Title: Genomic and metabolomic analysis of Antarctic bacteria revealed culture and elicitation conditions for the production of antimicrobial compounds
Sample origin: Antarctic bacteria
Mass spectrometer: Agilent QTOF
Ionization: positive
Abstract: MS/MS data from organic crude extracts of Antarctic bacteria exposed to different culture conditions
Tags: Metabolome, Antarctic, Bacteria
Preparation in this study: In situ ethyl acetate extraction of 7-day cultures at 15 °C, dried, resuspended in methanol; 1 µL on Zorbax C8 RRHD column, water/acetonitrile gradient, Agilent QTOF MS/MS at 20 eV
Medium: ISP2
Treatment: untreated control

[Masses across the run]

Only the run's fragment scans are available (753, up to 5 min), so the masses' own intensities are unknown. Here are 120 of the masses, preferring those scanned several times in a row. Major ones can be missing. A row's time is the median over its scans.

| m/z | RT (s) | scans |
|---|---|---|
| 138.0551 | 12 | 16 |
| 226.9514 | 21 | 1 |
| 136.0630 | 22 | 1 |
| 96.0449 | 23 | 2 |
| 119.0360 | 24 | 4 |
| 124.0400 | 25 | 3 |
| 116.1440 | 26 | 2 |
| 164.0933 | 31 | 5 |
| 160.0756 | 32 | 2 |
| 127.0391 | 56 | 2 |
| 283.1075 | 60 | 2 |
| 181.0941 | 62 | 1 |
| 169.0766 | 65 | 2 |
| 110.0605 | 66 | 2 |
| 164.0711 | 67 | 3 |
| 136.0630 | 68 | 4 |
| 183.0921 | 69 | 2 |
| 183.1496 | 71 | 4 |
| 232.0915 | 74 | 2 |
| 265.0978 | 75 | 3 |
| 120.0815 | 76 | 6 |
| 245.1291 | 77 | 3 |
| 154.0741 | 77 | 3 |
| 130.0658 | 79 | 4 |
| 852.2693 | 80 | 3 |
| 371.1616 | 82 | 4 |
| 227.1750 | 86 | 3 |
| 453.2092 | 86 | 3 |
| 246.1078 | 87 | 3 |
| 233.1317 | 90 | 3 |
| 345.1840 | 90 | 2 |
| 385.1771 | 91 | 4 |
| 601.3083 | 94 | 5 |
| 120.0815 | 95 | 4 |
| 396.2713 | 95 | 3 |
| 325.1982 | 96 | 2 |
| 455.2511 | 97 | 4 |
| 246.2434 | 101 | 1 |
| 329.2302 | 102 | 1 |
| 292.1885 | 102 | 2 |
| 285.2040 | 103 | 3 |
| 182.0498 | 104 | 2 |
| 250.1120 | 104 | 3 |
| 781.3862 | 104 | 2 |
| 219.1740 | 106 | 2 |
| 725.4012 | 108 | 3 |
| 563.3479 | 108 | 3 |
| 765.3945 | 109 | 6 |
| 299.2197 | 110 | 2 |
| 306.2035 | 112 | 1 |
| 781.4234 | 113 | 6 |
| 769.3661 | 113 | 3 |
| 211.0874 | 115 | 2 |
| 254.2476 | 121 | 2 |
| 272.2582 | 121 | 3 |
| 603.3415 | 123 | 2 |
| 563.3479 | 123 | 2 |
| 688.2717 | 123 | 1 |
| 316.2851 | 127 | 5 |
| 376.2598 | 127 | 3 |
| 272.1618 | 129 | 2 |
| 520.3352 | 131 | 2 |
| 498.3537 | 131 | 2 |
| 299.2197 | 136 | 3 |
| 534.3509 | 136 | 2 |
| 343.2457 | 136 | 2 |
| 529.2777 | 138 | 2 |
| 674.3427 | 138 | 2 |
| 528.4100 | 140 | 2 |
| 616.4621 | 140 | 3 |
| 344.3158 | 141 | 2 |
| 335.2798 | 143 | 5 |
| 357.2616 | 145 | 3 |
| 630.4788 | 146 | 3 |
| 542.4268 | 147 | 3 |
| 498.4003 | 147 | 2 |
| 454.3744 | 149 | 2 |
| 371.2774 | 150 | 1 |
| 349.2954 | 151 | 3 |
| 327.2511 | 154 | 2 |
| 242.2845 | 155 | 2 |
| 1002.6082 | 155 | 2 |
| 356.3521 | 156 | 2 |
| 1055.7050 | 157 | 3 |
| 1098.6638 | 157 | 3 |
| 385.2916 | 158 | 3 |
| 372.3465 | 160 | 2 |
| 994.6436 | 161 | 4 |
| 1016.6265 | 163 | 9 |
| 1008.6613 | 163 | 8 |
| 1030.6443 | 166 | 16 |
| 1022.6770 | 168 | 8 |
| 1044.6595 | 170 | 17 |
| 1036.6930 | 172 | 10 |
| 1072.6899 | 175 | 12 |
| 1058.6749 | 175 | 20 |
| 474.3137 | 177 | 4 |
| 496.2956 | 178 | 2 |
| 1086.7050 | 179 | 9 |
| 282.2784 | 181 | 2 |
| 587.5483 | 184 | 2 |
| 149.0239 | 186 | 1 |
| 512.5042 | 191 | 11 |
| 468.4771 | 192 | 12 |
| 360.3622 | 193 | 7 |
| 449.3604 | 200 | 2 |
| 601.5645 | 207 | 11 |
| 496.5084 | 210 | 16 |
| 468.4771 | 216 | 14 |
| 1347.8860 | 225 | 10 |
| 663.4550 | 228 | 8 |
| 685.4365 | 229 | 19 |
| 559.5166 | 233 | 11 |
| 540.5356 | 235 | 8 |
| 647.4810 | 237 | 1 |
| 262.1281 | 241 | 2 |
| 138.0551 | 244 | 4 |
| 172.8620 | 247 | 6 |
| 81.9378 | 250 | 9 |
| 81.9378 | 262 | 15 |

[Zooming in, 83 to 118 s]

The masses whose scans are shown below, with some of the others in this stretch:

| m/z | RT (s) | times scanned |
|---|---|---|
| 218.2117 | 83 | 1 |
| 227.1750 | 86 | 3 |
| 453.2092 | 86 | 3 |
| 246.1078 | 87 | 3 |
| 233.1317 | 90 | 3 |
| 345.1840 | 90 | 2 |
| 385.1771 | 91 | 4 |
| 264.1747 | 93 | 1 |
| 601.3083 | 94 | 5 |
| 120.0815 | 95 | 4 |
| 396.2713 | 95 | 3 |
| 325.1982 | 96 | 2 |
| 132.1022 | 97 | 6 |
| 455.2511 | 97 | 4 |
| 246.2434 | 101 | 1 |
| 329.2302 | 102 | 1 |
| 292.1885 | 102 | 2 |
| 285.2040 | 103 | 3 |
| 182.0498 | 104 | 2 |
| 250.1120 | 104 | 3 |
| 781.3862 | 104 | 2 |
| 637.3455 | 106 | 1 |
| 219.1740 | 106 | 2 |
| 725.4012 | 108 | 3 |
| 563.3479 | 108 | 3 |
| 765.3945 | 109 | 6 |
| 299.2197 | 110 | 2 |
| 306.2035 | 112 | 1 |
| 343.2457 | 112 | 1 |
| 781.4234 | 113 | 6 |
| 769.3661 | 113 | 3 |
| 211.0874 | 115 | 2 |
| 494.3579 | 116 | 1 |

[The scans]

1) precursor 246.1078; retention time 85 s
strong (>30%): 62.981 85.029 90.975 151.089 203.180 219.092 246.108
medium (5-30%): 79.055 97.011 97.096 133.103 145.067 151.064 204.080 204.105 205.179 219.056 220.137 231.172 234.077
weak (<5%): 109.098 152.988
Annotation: Fragments with one fitting formula: 85.029 C4H5O2+, 79.055 C6H7+.

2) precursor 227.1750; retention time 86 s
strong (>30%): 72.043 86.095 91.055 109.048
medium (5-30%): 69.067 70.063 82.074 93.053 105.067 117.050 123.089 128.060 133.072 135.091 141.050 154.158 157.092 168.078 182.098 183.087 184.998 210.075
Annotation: Tentative composition C12H23N2O2+.
Peak formulas, by exact mass:
  154.158 C10H20N+
  105.067 C3H9N2O2+
  91.055 C7H7+
  86.095 C5H12N+
  72.043 C3H6NO+

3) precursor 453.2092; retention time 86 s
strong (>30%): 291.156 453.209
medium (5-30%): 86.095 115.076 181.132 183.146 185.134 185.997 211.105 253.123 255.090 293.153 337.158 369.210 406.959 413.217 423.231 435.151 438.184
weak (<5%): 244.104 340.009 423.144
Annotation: Neutral losses: C6H10O5 to 291.156. Fragments with one fitting formula: 86.095 C5H12N+.

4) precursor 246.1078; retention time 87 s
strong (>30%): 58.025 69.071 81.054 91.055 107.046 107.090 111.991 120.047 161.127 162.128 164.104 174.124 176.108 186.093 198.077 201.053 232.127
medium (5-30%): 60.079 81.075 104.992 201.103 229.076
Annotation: Fragments with one fitting formula: 162.128 C11H16N+, 91.055 C7H7+, 60.079 C3H10N+.

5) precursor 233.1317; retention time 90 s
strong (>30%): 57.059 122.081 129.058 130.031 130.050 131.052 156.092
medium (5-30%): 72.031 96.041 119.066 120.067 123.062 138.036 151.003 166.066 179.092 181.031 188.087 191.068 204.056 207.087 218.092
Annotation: Tentative composition C18H17+. Possibly formed in the source. Much of the strong signal is not assigned to this ion.

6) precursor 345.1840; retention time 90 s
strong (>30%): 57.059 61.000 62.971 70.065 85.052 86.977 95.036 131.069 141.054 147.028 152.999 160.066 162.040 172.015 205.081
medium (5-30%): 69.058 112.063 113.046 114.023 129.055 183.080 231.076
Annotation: Fragments with one fitting formula: 70.065 C4H8N+.

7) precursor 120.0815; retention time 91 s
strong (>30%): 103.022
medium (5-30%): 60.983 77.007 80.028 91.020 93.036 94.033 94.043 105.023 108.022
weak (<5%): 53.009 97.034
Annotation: Tentative composition C8H10N+. A better scan would help confirm this.

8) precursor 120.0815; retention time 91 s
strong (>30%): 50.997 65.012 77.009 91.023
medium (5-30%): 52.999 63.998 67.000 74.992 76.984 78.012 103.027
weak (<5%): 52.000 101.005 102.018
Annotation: Tentative composition C8H10N+. A better scan would help confirm this. Much of the strong signal is not assigned to this ion.

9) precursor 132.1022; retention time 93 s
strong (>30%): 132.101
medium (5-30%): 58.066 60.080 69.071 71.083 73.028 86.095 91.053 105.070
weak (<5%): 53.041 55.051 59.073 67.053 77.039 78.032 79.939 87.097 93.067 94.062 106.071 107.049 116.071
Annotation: Ion C6H14NO2+, likely [M+H]+ of C6H13NO2; structure open.
Peak formulas, by exact mass:
  132.101 precursor
  116.071 C5H10NO2+
  86.095 C5H12N+
  73.028 C3H5O2+
  69.071 C5H9+
  67.053 C5H7+
  60.080 C3H10N+
  58.066 C3H8N+

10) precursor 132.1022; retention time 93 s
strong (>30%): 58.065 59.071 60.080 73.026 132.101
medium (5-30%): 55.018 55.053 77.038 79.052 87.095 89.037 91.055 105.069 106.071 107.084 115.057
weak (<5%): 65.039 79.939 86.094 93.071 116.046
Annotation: The ion is C6H14NO2+. A better scan would help confirm this.
Peak formulas, by exact mass:
  132.101 precursor
  65.039 C5H5+
  60.080 C3H10N+
  58.065 C3H8N+
  55.053 C4H7+
  55.018 C3H3O+
Structure candidates, most likely first:
  (2-hydroxy-3-oxopropyl)-trimethylazanium, C[N+](C)(C)CC(O)C=O as [M]+: 0.17
  Beta-alanine betaine, C[N+](C)(C)CCC(=O)[O-] as [M+H]+: 0.13
  not listed: 0.70

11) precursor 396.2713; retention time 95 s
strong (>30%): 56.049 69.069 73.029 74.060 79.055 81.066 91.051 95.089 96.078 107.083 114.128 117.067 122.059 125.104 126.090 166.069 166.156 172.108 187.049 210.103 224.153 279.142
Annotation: Tentative composition C22H38NO5+.

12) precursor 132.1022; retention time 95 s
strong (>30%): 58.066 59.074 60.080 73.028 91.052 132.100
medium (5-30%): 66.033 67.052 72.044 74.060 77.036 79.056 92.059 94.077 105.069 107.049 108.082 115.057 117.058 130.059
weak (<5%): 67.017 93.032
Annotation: Neutral losses: C3H9N to 73.028. Fragments with one fitting formula: 74.060 C3H8NO+, 73.028 C3H5O2+, 72.044 C3H6NO+, 60.080 C3H10N+, 58.066 C3H8N+. Formula candidates: C6H14NO2+ 0.17.

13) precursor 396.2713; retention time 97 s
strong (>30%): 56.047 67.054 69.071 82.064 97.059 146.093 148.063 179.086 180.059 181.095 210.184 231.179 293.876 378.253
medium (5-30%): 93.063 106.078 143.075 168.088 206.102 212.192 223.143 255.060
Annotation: Fragments with one fitting formula: 69.071 C5H9+, 67.054 C5H7+.

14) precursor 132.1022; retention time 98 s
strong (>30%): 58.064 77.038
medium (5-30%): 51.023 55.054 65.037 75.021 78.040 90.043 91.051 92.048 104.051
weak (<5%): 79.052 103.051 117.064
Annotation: The ion is C6H14NO2+. A better scan would help confirm this.
Peak formulas, by exact mass:
  65.037 C5H5+
  58.064 C3H8N+
  55.054 C4H7+
  51.023 C4H3+

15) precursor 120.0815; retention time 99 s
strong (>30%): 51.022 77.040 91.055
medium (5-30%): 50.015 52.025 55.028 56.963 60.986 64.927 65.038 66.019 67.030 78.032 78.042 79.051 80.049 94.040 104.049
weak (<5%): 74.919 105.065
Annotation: The ion is C8H10N+. A better scan would help confirm this.

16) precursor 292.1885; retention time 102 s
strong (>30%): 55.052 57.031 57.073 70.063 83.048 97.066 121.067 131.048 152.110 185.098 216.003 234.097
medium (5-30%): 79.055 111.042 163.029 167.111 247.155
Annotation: Tentative composition C17H26NO3+. A better scan would help confirm this. Much of the strong signal is not assigned to this ion.

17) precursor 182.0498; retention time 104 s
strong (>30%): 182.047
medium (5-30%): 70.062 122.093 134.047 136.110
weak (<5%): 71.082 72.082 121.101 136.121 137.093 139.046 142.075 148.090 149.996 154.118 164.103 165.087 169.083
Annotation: Neutral losses: CH4S to 134.047. Fragments with one fitting formula: 72.082 C4H10N+.

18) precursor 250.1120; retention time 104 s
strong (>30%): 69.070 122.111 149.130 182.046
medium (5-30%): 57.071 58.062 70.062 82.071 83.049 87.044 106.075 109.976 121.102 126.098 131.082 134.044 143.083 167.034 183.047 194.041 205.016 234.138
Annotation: The ion is C11H16N5S+. A better scan would help confirm this. Much of the strong signal is not assigned to this ion.

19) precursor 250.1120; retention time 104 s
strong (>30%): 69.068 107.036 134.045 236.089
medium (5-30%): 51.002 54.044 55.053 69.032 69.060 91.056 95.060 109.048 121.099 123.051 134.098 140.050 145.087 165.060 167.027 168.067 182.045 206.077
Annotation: Ion C11H16N5S+, likely [M+H]+ of C11H15N5S; structure open. Likely class: Imidazopyrimidines. A better scan would help confirm this.
Peak formulas, by exact mass:
  134.045 C5H4N5+
  107.036 C4H3N4+
  95.060 C5H7N2+
  91.056 C4H11S+
  55.053 C4H7+
Structure candidates for C11H15N5S [M+H]+, most likely first:
  N-(3-methylbut-2-enyl)-2-methylsulfanyl-7H-purin-6-amine, CSc1nc(NCC=C(C)C)c2[nH]cnc2n1: 0.22
  not listed: 0.78

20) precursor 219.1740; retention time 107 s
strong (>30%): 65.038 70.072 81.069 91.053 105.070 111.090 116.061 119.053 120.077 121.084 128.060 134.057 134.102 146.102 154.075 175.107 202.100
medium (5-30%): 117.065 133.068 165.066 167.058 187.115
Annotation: Tentative composition C15H23O+. Much of the strong signal is not assigned to this ion.

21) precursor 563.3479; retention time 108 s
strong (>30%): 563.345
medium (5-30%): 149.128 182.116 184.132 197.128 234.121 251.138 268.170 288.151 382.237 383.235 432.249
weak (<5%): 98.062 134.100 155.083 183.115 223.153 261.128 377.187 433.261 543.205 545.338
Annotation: Neutral losses: H2O to 545.338. Formula candidates: C34H47N2O5+ 0.41; C31H51N2O5S+ 0.24.

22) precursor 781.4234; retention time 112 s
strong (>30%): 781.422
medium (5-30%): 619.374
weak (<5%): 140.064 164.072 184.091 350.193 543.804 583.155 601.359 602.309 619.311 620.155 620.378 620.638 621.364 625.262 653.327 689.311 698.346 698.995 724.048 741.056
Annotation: Neutral losses: C6H10O5 to 619.374, C6H12O6 to 601.359.

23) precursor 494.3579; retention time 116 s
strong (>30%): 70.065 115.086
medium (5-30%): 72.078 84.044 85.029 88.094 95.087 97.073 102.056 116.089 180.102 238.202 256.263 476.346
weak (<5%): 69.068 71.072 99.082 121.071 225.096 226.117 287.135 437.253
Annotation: Fragments with one fitting formula: 115.086 C5H11N2O+, 102.056 C4H8NO2+, 85.029 C4H5O2+, 70.065 C4H8N+. Formula candidates: C27H48N3O5+ 0.35.

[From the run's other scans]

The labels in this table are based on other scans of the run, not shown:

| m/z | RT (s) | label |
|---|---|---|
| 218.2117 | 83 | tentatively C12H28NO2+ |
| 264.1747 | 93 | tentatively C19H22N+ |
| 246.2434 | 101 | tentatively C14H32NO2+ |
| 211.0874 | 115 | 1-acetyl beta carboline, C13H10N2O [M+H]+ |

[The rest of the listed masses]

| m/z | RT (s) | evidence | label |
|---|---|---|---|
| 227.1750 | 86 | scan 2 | tentatively C12H23N2O2+ |
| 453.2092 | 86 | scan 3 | unknown |
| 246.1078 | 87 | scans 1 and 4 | unknown |
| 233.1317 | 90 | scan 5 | tentatively C18H17+ (the spectrum may be mixed) |
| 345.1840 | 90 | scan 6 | unknown |
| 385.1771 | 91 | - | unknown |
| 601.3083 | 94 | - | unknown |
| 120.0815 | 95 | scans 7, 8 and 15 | tentatively C8H10N+ |
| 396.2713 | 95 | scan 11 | tentatively C22H38NO5+ |
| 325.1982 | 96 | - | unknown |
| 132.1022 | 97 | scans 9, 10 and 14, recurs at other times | probably C6H13NO2 [M+H]+ (perhaps background, or a peak's tail) |
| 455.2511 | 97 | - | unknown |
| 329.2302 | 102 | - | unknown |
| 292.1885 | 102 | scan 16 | tentatively C17H26NO3+ (the spectrum may be mixed) |
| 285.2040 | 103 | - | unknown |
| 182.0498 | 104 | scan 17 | unknown |
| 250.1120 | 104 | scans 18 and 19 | probably C11H15N5S [M+H]+ |
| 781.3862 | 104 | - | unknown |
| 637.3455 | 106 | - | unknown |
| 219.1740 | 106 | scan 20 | tentatively C15H23O+ (the spectrum may be mixed) |
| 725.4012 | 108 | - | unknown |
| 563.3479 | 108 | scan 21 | unknown |
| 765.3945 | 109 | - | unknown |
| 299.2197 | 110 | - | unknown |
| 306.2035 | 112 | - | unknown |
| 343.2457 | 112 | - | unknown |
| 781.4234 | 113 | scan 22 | unknown |
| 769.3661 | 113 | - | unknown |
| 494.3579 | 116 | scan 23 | unknown |